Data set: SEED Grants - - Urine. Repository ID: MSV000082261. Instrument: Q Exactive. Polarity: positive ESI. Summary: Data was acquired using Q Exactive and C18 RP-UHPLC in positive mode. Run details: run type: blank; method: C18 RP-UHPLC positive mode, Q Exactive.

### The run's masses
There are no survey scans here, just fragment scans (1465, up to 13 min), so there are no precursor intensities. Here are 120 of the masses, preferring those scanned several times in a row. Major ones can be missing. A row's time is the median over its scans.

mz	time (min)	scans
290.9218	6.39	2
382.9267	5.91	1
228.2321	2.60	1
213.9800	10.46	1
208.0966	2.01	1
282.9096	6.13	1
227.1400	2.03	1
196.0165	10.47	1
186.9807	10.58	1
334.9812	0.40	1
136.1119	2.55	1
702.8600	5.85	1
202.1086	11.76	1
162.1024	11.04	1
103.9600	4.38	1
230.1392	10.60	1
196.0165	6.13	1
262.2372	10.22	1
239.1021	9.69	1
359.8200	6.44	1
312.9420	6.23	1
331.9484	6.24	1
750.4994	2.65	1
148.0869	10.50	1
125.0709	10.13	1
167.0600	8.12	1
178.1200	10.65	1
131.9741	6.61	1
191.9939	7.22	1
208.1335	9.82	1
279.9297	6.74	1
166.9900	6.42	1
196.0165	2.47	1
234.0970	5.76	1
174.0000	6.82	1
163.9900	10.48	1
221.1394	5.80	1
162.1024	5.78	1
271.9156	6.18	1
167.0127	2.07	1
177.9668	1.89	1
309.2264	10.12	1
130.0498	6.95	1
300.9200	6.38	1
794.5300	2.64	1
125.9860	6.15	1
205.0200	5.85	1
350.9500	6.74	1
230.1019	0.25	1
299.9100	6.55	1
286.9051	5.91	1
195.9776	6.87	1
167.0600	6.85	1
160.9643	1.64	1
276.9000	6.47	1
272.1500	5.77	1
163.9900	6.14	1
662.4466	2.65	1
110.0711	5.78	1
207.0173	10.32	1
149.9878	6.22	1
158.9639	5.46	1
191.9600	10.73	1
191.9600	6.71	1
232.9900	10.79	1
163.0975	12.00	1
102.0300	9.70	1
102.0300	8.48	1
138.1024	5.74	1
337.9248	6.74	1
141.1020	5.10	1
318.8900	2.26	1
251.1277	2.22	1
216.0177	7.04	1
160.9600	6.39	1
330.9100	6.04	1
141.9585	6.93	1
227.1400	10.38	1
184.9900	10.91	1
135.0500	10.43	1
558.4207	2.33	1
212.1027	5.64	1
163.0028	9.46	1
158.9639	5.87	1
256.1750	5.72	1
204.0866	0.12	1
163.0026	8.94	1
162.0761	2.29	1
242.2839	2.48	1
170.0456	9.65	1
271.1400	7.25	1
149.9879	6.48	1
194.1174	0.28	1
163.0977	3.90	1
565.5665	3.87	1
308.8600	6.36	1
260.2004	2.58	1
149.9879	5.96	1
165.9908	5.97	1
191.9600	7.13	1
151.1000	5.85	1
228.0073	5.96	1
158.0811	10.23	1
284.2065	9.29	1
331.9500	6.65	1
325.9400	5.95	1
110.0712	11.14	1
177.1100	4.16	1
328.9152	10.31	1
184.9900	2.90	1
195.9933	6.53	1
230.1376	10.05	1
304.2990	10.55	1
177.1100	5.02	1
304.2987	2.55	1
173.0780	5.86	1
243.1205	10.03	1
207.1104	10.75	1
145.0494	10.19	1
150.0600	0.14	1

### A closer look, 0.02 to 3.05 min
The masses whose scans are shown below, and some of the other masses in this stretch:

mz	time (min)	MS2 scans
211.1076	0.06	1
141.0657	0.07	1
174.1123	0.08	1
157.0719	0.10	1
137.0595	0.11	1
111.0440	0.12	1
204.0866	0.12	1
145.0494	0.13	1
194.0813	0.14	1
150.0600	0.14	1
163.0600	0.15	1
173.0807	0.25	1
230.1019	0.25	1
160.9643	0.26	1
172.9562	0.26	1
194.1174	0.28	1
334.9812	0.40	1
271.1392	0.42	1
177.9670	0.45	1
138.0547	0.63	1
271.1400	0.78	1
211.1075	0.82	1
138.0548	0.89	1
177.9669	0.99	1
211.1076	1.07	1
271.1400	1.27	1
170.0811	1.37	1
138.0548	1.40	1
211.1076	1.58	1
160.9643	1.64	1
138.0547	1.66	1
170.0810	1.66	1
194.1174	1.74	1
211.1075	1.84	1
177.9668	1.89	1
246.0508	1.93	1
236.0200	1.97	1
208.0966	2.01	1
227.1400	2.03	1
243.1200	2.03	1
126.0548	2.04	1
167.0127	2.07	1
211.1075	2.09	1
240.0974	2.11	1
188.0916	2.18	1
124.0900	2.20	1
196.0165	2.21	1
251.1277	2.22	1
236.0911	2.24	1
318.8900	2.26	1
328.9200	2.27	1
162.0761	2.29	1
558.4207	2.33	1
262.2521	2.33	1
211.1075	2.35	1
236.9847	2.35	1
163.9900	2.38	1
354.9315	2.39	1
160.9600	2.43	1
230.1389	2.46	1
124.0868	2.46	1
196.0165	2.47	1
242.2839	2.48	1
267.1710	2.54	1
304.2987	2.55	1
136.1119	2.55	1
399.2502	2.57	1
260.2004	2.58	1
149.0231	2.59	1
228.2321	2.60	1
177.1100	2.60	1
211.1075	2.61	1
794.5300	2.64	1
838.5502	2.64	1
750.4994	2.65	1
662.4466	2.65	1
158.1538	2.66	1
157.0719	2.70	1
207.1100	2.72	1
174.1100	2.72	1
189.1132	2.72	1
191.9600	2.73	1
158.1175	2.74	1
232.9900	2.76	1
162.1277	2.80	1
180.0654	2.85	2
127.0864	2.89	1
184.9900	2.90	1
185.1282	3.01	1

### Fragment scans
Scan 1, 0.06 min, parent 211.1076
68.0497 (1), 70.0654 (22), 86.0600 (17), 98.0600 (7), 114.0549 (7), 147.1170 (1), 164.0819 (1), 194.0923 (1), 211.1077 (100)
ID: Likely formula C10H14N2O3 ([M+H]+, ion C10H15N2O3+). Estimated probability 0.97.
Possible structures for C10H14N2O3 [M+H]+ (probability):
- Cyclic-Pro-hyp, O=C1C2CC(O)CN2C(=O)C2CCCN12 0.38
- not listed 0.62
Peak formulas, by exact mass:
- 211.1077: C10H15N2O3+ precursor
- 114.0549: C5H8NO2+
- 98.0600: C5H8NO+
- 86.0600: C4H8NO+
- 70.0654: C4H8N+
- 68.0497: C4H6N+

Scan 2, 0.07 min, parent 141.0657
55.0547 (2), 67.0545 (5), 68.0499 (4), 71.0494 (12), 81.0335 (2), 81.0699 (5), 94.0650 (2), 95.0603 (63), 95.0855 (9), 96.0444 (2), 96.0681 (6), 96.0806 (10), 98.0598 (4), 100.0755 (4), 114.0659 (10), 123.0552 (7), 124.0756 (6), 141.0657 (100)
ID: Likely formula C6H8N2O2 ([M+H]+, ion C6H9N2O2+). Estimated probability 0.96.
Peak formulas, by exact mass:
- 141.0657: C6H9N2O2+ precursor
- 123.0552: C6H7N2O+
- 98.0598: C5H8NO+
- 95.0603: C5H7N2+
- 71.0494: C4H7O+
- 68.0499: C4H6N+
- 67.0545: C5H7+

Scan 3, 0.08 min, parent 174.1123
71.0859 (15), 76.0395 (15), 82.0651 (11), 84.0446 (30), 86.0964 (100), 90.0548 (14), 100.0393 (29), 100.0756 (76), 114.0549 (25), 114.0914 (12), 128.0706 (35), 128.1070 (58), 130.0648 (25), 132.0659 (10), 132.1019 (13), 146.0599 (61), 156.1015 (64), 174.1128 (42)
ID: Likely formula C8H15NO3 ([M+H]+, ion C8H16NO3+). Estimated probability 1.00.
Possible structures for C8H15NO3 [M+H]+ (probability):
- N-acetyl-l-leucine, CC(=O)NC(CC(C)C)C(=O)O 0.08
- N-Acetyl-allo-isoleucine, CCC(C)C(NC(C)=O)C(=O)O 0.03
- isocaproylglycine, CC(C)CCC(=O)NCC(=O)O 0.03
- not listed 0.86
Peak formulas, by exact mass:
- 174.1128: C8H16NO3+ precursor
- 156.1015: C8H14NO2+
- 132.1019: C6H14NO2+
- 132.0659: C5H10NO3+
- 128.1070: C7H14NO+
- 128.0706: C6H10NO2+
- 114.0914: C6H12NO+
- 114.0549: C5H8NO2+
- 100.0756: C5H10NO+
- 100.0393: C4H6NO2+
- 90.0548: C3H8NO2+
- 86.0964: C5H12N+
- 84.0446: C4H6NO+
- 82.0651: C5H8N+
- 76.0395: C2H6NO2+
- 71.0859: C5H11+

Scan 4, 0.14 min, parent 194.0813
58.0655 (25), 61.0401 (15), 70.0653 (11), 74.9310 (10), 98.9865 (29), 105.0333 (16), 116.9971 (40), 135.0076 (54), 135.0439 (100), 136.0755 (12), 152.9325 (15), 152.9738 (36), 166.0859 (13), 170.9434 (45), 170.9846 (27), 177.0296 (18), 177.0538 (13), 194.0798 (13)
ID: Ion formula probably C10H12NO3+. Estimated probability 0.87.
Peak formulas, by exact mass:
- 194.0798: C10H12NO3+ precursor
- 177.0538: C10H9O3+
- 166.0859: C9H12NO2+
- 136.0755: C8H10NO+
- 135.0439: C8H7O2+
- 105.0333: C7H5O+
- 70.0653: C4H8N+
- 58.0655: C3H8N+

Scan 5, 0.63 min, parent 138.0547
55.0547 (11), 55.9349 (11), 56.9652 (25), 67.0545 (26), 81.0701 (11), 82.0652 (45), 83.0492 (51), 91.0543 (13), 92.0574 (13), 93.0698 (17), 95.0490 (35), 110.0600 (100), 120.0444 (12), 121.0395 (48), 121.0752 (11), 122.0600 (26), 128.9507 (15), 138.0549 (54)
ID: Ion formula C7H8NO2+; adduct and structure open. Estimated probability 0.98.
Peak formulas, by exact mass:
- 138.0549: C7H8NO2+ precursor
- 120.0444: C7H6NO+
- 110.0600: C6H8NO+
- 95.0490: C6H7O+
- 83.0492: C5H7O+
- 82.0652: C5H8N+
- 67.0545: C5H7+
- 55.0547: C4H7+

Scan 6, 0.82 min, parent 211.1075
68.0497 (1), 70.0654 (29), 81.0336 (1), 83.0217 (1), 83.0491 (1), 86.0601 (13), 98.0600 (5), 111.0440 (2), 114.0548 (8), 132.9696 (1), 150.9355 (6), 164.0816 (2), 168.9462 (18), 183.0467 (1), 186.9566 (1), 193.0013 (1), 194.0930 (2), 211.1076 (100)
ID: Likely formula C10H14N2O3 ([M+H]+, ion C10H15N2O3+). Estimated probability 0.96. Class: Carboxylic acids and derivatives.
Possible structures for C10H14N2O3 [M+H]+ (probability):
- Cyclic-Pro-hyp, O=C1C2CC(O)CN2C(=O)C2CCCN12 0.37
- not listed 0.63
Peak formulas, by exact mass:
- 211.1076: C10H15N2O3+ precursor
- 114.0548: C5H8NO2+
- 111.0440: C6H7O2+
- 98.0600: C5H8NO+
- 86.0601: C4H8NO+
- 70.0654: C4H8N+

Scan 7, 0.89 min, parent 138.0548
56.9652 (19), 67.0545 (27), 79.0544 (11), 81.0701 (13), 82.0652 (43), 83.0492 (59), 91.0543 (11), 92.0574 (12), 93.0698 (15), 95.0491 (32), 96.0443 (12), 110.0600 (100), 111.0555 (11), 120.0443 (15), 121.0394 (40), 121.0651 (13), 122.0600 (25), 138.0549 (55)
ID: Ion formula C7H8NO2+; adduct and structure open. Estimated probability 0.98.
Peak formulas, by exact mass:
- 138.0549: C7H8NO2+ precursor
- 120.0443: C7H6NO+
- 110.0600: C6H8NO+
- 96.0443: C5H6NO+
- 95.0491: C6H7O+
- 83.0492: C5H7O+
- 82.0652: C5H8N+
- 79.0544: C6H7+
- 67.0545: C5H7+

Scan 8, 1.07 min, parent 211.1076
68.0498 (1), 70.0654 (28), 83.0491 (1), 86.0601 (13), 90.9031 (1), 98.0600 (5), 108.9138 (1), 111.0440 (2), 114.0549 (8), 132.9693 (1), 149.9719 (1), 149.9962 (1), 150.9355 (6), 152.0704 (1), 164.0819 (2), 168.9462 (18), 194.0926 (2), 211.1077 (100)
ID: Likely formula C10H14N2O3 ([M+H]+, ion C10H15N2O3+). Estimated probability 0.95.
Possible structures for C10H14N2O3 [M+H]+ (probability):
- Cyclic-Pro-hyp, O=C1C2CC(O)CN2C(=O)C2CCCN12 0.37
- not listed 0.63
Peak formulas, by exact mass:
- 211.1077: C10H15N2O3+ precursor
- 114.0549: C5H8NO2+
- 111.0440: C6H7O2+
- 98.0600: C5H8NO+
- 86.0601: C4H8NO+
- 70.0654: C4H8N+

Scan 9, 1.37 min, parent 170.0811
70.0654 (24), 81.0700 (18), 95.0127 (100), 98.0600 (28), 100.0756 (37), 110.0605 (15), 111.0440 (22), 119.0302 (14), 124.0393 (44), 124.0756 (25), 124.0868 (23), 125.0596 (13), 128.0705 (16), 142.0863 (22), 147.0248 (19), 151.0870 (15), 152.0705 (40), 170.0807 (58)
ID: Ion formula C8H12NO3+; adduct and structure open. Estimated probability 0.99.
Peak formulas, by exact mass:
- 170.0807: C8H12NO3+ precursor
- 152.0705: C8H10NO2+
- 142.0863: C7H12NO2+
- 128.0705: C6H10NO2+
- 125.0596: C7H9O2+
- 124.0756: C7H10NO+
- 124.0393: C6H6NO2+
- 111.0440: C6H7O2+
- 110.0605: C6H8NO+
- 100.0756: C5H10NO+
- 98.0600: C5H8NO+
- 95.0127: C5H3O2+
- 81.0700: C6H9+
- 70.0654: C4H8N+

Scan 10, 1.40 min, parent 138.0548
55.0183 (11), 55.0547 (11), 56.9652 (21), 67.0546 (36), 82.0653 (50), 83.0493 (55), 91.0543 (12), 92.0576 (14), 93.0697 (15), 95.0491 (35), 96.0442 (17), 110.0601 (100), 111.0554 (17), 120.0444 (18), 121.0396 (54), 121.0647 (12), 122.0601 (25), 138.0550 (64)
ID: Ion formula C7H8NO2+; adduct and structure open. Estimated probability 0.98.
Peak formulas, by exact mass:
- 138.0550: C7H8NO2+ precursor
- 120.0444: C7H6NO+
- 110.0601: C6H8NO+
- 96.0442: C5H6NO+
- 95.0491: C6H7O+
- 83.0493: C5H7O+
- 82.0653: C5H8N+
- 67.0546: C5H7+
- 55.0547: C4H7+
- 55.0183: C3H3O+

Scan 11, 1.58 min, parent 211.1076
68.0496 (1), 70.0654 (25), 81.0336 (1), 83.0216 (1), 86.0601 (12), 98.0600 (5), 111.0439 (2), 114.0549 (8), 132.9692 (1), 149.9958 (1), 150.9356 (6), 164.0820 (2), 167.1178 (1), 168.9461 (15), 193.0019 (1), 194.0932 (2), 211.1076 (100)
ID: Likely formula C10H14N2O3 ([M+H]+, ion C10H15N2O3+). Estimated probability 0.96. Class: Carboxylic acids and derivatives.
Possible structures for C10H14N2O3 [M+H]+ (probability):
- Cyclic-Pro-hyp, O=C1C2CC(O)CN2C(=O)C2CCCN12 0.38
- not listed 0.62
Peak formulas, by exact mass:
- 211.1076: C10H15N2O3+ precursor
- 114.0549: C5H8NO2+
- 111.0439: C6H7O2+
- 98.0600: C5H8NO+
- 86.0601: C4H8NO+
- 70.0654: C4H8N+

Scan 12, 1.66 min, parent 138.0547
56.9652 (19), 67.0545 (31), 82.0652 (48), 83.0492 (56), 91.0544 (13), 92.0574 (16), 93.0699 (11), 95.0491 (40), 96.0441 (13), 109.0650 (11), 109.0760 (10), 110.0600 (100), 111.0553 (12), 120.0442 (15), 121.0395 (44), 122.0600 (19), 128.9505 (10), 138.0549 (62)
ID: Ion formula C7H8NO2+; adduct and structure open. Estimated probability 0.98.
Peak formulas, by exact mass:
- 138.0549: C7H8NO2+ precursor
- 120.0442: C7H6NO+
- 110.0600: C6H8NO+
- 96.0441: C5H6NO+
- 95.0491: C6H7O+
- 83.0492: C5H7O+
- 82.0652: C5H8N+
- 67.0545: C5H7+

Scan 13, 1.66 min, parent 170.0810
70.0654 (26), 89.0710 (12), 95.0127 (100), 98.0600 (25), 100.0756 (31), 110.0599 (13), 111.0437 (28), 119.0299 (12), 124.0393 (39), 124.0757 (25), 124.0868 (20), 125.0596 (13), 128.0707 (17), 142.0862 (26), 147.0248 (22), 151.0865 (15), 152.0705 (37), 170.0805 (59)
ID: Ion formula C8H12NO3+; adduct and structure open. Estimated probability 0.99.
Peak formulas, by exact mass:
- 170.0805: C8H12NO3+ precursor
- 152.0705: C8H10NO2+
- 142.0862: C7H12NO2+
- 128.0707: C6H10NO2+
- 125.0596: C7H9O2+
- 124.0757: C7H10NO+
- 124.0393: C6H6NO2+
- 111.0437: C6H7O2+
- 110.0599: C6H8NO+
- 100.0756: C5H10NO+
- 98.0600: C5H8NO+
- 95.0127: C5H3O2+
- 70.0654: C4H8N+

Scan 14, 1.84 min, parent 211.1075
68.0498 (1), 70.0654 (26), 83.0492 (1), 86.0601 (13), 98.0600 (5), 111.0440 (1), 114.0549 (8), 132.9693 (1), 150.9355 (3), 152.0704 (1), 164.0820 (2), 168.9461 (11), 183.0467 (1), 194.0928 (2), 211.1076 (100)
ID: Likely formula C10H14N2O3 ([M+H]+, ion C10H15N2O3+). Estimated probability 0.97.
Possible structures for C10H14N2O3 [M+H]+ (probability):
- Cyclic-Pro-hyp, O=C1C2CC(O)CN2C(=O)C2CCCN12 0.38
- not listed 0.62
Peak formulas, by exact mass:
- 211.1076: C10H15N2O3+ precursor
- 114.0549: C5H8NO2+
- 111.0440: C6H7O2+
- 98.0600: C5H8NO+
- 86.0601: C4H8NO+
- 70.0654: C4H8N+

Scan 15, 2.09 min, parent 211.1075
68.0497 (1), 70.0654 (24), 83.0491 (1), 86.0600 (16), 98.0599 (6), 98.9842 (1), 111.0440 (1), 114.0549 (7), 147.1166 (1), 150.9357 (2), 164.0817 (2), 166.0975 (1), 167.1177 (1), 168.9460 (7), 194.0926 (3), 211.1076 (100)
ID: Likely formula C10H14N2O3 ([M+H]+, ion C10H15N2O3+). Estimated probability 0.97. Class: Carboxylic acids and derivatives.
Possible structures for C10H14N2O3 [M+H]+ (probability):
- Cyclic-Pro-hyp, O=C1C2CC(O)CN2C(=O)C2CCCN12 0.38
- not listed 0.62
Peak formulas, by exact mass:
- 211.1076: C10H15N2O3+ precursor
- 114.0549: C5H8NO2+
- 111.0440: C6H7O2+
- 98.0599: C5H8NO+
- 86.0600: C4H8NO+
- 70.0654: C4H8N+

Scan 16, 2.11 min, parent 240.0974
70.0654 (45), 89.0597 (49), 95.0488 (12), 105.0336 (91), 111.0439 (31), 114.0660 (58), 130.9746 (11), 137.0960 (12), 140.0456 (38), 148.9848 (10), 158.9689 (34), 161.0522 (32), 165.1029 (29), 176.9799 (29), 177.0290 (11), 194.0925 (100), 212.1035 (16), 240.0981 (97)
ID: Ion formula probably C10H14N3O4+. Estimated probability 0.52.
Peak formulas, by exact mass:
- 240.0981: C10H14N3O4+ precursor
- 212.1035: C9H14N3O3+
- 194.0925: C9H12N3O2+
- 177.0290: C8H5N2O3+
- 165.1029: C9H13N2O+
- 140.0456: C5H6N3O2+
- 137.0960: C9H13O+
- 114.0660: C4H8N3O+
- 111.0439: C6H7O2+
- 105.0336: C7H5O+
- 95.0488: C6H7O+
- 89.0597: C4H9O2+
- 70.0654: C4H8N+

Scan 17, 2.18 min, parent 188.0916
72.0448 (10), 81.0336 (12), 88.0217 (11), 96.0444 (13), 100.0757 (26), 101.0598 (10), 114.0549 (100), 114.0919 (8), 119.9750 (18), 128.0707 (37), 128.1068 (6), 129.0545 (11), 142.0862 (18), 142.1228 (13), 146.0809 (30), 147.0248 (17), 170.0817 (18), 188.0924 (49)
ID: Likely formula C8H13NO4 ([M+H]+, ion C8H14NO4+). Estimated probability 0.78.
Peak formulas, by exact mass:
- 188.0924: C8H14NO4+ precursor
- 170.0817: C8H12NO3+
- 146.0809: C6H12NO3+
- 142.0862: C7H12NO2+
- 129.0545: C6H9O3+
- 128.0707: C6H10NO2+
- 114.0919: C6H12NO+
- 114.0549: C5H8NO2+
- 101.0598: C5H9O2+
- 100.0757: C5H10NO+
- 96.0444: C5H6NO+
- 81.0336: C5H5O+
- 72.0448: C3H6NO+

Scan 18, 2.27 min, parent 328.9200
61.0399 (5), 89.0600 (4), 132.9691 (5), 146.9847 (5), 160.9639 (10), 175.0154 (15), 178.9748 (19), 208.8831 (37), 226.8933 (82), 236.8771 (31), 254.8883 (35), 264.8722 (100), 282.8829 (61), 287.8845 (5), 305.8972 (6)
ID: Reads as inorganic or metal-containing ion. Estimated probability 0.80.

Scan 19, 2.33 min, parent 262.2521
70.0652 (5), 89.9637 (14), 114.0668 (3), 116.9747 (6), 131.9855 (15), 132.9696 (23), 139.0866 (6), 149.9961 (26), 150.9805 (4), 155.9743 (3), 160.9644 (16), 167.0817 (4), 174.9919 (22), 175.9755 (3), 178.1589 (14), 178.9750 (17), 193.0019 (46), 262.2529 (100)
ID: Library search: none. No formula scored well. Small ions: 70.0652 C4H8N+.

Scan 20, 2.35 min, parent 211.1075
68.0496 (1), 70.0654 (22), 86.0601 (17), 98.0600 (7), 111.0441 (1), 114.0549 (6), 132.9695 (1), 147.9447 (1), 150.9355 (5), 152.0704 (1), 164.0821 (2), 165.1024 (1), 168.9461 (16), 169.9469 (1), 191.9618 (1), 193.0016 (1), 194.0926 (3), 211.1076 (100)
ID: Likely formula C10H14N2O3 ([M+H]+, ion C10H15N2O3+). Estimated probability 0.96.
Possible structures for C10H14N2O3 [M+H]+ (probability):
- Cyclic-Pro-hyp, O=C1C2CC(O)CN2C(=O)C2CCCN12 0.37
- not listed 0.63
Peak formulas, by exact mass:
- 211.1076: C10H15N2O3+ precursor
- 114.0549: C5H8NO2+
- 111.0441: C6H7O2+
- 98.0600: C5H8NO+
- 86.0601: C4H8NO+
- 70.0654: C4H8N+
- 68.0496: C4H6N+

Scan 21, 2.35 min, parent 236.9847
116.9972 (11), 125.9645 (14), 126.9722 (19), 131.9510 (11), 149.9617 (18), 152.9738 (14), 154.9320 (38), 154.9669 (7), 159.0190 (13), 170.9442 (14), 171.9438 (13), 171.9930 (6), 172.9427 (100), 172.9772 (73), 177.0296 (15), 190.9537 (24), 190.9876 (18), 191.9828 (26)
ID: Reads as inorganic or metal-containing ion. Estimated probability 0.80.

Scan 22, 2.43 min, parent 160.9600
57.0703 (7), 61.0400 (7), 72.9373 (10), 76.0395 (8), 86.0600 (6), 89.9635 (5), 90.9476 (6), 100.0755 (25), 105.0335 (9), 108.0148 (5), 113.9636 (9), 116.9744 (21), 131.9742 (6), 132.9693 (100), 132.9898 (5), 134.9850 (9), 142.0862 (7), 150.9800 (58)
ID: Reads as inorganic or metal-containing ion. Estimated probability 0.80.

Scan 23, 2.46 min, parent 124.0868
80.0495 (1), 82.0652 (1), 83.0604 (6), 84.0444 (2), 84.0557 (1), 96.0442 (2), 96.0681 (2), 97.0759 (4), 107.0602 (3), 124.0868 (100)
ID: Ion formula C6H10N3+; adduct and structure open. A better scan would help confirm this. Estimated probability 0.98.
Peak formulas, by exact mass:
- 124.0868: C6H10N3+ precursor
- 107.0602: C6H7N2+
- 97.0759: C5H9N2+
- 84.0557: C3H6N3+
- 83.0604: C4H7N2+
- 82.0652: C5H8N+
- 80.0495: C5H6N+

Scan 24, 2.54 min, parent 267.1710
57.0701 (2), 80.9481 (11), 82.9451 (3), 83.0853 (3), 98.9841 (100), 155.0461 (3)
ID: [M+H]+ of C12H27O4P, probably Tributyl phosphate, CCCCOP(=O)(OCCCC)OCCCC. Estimated probability 0.79. Class: Organic phosphoric acids and derivatives.
Possible structures for C12H27O4P [M+H]+ (probability):
- Tributyl phosphate, CCCCOP(=O)(OCCCC)OCCCC 0.79
- Triisobutyl phosphate, CC(C)COP(=O)(OCC(C)C)OCC(C)C 0.04
- not listed 0.17
Peak formulas, by exact mass:
- 98.9841: H4O4P+

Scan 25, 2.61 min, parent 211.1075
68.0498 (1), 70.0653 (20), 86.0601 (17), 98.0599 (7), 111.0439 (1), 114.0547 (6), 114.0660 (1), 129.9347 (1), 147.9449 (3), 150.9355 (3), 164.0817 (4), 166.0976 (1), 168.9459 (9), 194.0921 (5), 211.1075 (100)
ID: Likely formula C10H14N2O3 ([M+H]+, ion C10H15N2O3+). Estimated probability 0.96.
Possible structures for C10H14N2O3 [M+H]+ (probability):
- Cyclic-Pro-hyp, O=C1C2CC(O)CN2C(=O)C2CCCN12 0.38
- not listed 0.62
Peak formulas, by exact mass:
- 211.1075: C10H15N2O3+ precursor
- 114.0547: C5H8NO2+
- 111.0439: C6H7O2+
- 98.0599: C5H8NO+
- 86.0601: C4H8NO+
- 70.0653: C4H8N+

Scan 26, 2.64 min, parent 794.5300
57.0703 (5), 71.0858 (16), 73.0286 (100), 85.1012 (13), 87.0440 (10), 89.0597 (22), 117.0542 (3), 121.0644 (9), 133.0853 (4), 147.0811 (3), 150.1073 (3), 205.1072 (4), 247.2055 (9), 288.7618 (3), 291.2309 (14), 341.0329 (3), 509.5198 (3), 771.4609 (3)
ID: Likely formula C40H72O14 ([M+NH4]+, ion C40H76NO14+). Estimated probability 0.80.
Possible structures for C40H72O14 [M+NH4]+ (probability):
- CCCCCCCCCc1ccc(OCCOCCOCCOCCOCCOCCOCCOCCOCCOCCOCCOCC(=O)OC)cc1 0.12
- CCCCCCCCCc1ccc(OCCOCCOCCOCCOCCOCCOCCOCCOCCOCCOCCOCCC(=O)O)cc1 0.10
- CCCCCCCCCc1ccc(OCCOCCOCCOCCOCCOCCOCCOCCOCCOCCOCCOCCOC=O)cc1 (in silico) 0.06
- not listed 0.72
Peak formulas, by exact mass:
- 291.2309: C19H31O2+
- 247.2055: C17H27O+
- 121.0644: C8H9O+
- 89.0597: C4H9O2+
- 87.0440: C4H7O2+
- 85.1012: C6H13+
- 73.0286: C3H5O2+
- 71.0858: C5H11+
- 57.0703: C4H9+

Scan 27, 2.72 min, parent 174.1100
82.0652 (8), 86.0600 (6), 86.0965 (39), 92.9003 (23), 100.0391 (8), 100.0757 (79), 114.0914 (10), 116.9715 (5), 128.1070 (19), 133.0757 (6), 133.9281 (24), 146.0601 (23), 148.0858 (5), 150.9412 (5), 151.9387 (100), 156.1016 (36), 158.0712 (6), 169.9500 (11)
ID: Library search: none. No formula scored well. Small ions: 100.0757 C5H10NO+, 100.0391 C4H6NO2+.

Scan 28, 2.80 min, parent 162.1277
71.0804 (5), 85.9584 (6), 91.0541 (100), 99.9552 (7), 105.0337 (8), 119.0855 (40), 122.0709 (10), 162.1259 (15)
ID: Ion formula C11H16N+; adduct and structure open. Estimated probability 0.99.
Peak formulas, by exact mass:
- 162.1259: C11H16N+ precursor
- 119.0855: C9H11+
- 91.0541: C7H7+

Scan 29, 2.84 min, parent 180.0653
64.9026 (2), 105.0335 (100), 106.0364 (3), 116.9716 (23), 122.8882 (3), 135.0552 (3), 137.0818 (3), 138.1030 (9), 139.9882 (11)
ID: Ion formula C9H10NO3+; adduct and structure open. Estimated probability 1.00.
Peak formulas, by exact mass:
- 105.0335: C7H5O+

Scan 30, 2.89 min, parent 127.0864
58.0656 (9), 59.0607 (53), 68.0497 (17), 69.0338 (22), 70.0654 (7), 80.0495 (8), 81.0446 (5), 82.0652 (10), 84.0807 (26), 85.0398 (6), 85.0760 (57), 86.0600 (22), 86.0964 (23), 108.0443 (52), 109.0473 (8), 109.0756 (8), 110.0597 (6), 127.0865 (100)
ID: Ion formula C6H11N2O+; adduct and structure open. Estimated probability 0.99.
Peak formulas, by exact mass:
- 127.0865: C6H11N2O+ precursor
- 110.0597: C6H8NO+
- 109.0756: C6H9N2+
- 86.0600: C4H8NO+
- 85.0760: C4H9N2+
- 85.0398: C3H5N2O+
- 84.0807: C5H10N+
- 82.0652: C5H8N+
- 81.0446: C4H5N2+
- 80.0495: C5H6N+
- 70.0654: C4H8N+
- 69.0338: C4H5O+
- 68.0497: C4H6N+
- 59.0607: C2H7N2+
- 58.0656: C3H8N+

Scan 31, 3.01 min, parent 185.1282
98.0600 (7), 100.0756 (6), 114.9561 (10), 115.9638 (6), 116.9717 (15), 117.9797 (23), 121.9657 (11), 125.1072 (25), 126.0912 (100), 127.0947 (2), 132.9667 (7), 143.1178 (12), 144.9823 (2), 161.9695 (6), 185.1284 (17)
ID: Likely formula C9H16N2O2 ([M+H]+, ion C9H17N2O2+). Estimated probability 0.90.
Possible structures for C9H16N2O2 [M+H]+ (probability):
- N-[3-(2-oxopyrrolidin-1-yl)propyl]acetamide, CC(=O)NCCCN1CCCC1=O 0.55
- not listed 0.45
Peak formulas, by exact mass:
- 185.1284: C9H17N2O2+ precursor
- 143.1178: C7H15N2O+
- 126.0912: C7H12NO+
- 125.1072: C7H13N2+
- 100.0756: C5H10NO+
- 98.0600: C5H8NO+

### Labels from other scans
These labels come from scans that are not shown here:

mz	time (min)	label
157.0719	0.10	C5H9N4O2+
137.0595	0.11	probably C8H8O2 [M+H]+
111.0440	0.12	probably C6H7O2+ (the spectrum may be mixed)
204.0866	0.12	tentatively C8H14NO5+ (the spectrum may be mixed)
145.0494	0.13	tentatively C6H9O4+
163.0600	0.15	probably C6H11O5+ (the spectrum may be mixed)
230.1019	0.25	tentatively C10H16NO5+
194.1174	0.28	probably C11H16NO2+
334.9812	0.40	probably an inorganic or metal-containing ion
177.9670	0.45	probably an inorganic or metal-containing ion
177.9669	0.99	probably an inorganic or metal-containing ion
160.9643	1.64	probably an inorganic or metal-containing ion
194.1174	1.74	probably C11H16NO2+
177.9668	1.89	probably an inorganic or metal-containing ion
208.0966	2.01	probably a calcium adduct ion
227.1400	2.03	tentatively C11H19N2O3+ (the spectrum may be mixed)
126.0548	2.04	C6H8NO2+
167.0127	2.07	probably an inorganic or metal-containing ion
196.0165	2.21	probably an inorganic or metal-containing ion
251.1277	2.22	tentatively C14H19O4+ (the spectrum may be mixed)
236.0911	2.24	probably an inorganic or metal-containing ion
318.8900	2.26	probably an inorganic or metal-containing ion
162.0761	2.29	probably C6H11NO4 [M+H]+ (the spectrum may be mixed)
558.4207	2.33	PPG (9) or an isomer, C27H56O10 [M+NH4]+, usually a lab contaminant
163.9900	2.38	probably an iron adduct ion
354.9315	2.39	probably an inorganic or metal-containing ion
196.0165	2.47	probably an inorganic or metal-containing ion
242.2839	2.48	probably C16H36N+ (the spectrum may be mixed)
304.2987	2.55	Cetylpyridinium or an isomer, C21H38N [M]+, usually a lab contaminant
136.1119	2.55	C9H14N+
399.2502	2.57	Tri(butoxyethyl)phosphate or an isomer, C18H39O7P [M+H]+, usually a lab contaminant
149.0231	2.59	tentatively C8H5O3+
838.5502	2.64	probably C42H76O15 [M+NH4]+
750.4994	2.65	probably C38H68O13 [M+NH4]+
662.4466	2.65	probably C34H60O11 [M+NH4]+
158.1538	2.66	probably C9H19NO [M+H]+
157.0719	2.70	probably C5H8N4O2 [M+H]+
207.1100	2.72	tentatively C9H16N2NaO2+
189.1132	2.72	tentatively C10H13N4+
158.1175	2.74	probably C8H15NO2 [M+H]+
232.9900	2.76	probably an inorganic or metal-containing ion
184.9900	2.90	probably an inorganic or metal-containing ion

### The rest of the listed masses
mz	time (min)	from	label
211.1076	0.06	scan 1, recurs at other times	probably C10H14N2O3 [M+H]+ (perhaps background, or a peak's tail)
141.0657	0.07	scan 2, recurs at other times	probably C6H8N2O2 [M+H]+ (perhaps background, or a peak's tail)
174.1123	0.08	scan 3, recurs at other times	probably C8H15NO3 [M+H]+ (perhaps background, or a peak's tail)
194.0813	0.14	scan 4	tentatively C10H12NO3+
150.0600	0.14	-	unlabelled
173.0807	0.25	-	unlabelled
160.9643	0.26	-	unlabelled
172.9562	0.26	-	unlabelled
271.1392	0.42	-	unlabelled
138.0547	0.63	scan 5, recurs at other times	C7H8NO2+ (perhaps background, or a peak's tail)
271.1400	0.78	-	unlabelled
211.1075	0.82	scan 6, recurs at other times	probably C10H14N2O3 [M+H]+ (perhaps background, or a peak's tail)
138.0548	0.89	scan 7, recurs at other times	C7H8NO2+ (perhaps background, or a peak's tail)
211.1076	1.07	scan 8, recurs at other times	probably C10H14N2O3 [M+H]+ (perhaps background, or a peak's tail)
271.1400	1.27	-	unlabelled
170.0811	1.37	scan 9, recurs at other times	C8H12NO3+ (perhaps background, or a peak's tail)
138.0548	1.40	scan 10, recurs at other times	C7H8NO2+ (perhaps background, or a peak's tail)
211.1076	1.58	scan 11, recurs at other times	probably C10H14N2O3 [M+H]+ (perhaps background, or a peak's tail)
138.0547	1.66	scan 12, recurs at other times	C7H8NO2+ (perhaps background, or a peak's tail)
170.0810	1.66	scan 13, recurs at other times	C8H12NO3+ (perhaps background, or a peak's tail)
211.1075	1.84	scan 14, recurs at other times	probably C10H14N2O3 [M+H]+ (perhaps background, or a peak's tail)
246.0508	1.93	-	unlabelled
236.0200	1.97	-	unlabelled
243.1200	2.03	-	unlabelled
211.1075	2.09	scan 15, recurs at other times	probably C10H14N2O3 [M+H]+ (perhaps background, or a peak's tail)
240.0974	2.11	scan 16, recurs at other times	tentatively C10H14N3O4+ (perhaps background, or a peak's tail)
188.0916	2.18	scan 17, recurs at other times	probably C8H13NO4 [M+H]+ (perhaps background, or a peak's tail)
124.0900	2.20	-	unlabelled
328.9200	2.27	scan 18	probably an inorganic or metal-containing ion
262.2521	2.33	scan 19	unlabelled
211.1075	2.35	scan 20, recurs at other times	probably C10H14N2O3 [M+H]+ (perhaps background, or a peak's tail)
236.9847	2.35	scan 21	probably an inorganic or metal-containing ion
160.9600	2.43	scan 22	probably an inorganic or metal-containing ion
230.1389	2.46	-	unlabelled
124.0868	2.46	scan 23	probably C6H10N3+
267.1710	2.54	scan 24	likely Tributyl phosphate, C12H27O4P [M+H]+, usually a lab contaminant
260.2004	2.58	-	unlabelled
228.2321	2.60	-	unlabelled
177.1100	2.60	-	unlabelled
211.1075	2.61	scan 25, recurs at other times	probably C10H14N2O3 [M+H]+ (perhaps background, or a peak's tail)
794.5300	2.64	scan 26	probably C40H72O14 [M+NH4]+
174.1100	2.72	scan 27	unlabelled
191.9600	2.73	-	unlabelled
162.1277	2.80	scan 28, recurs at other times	C11H16N+ (perhaps background, or a peak's tail)
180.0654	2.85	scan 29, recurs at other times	C9H10NO3+ (perhaps background, or a peak's tail)
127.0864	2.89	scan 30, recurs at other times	C6H11N2O+ (perhaps background, or a peak's tail)
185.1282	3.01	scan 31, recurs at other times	probably C9H16N2O2 [M+H]+ (perhaps background, or a peak's tail)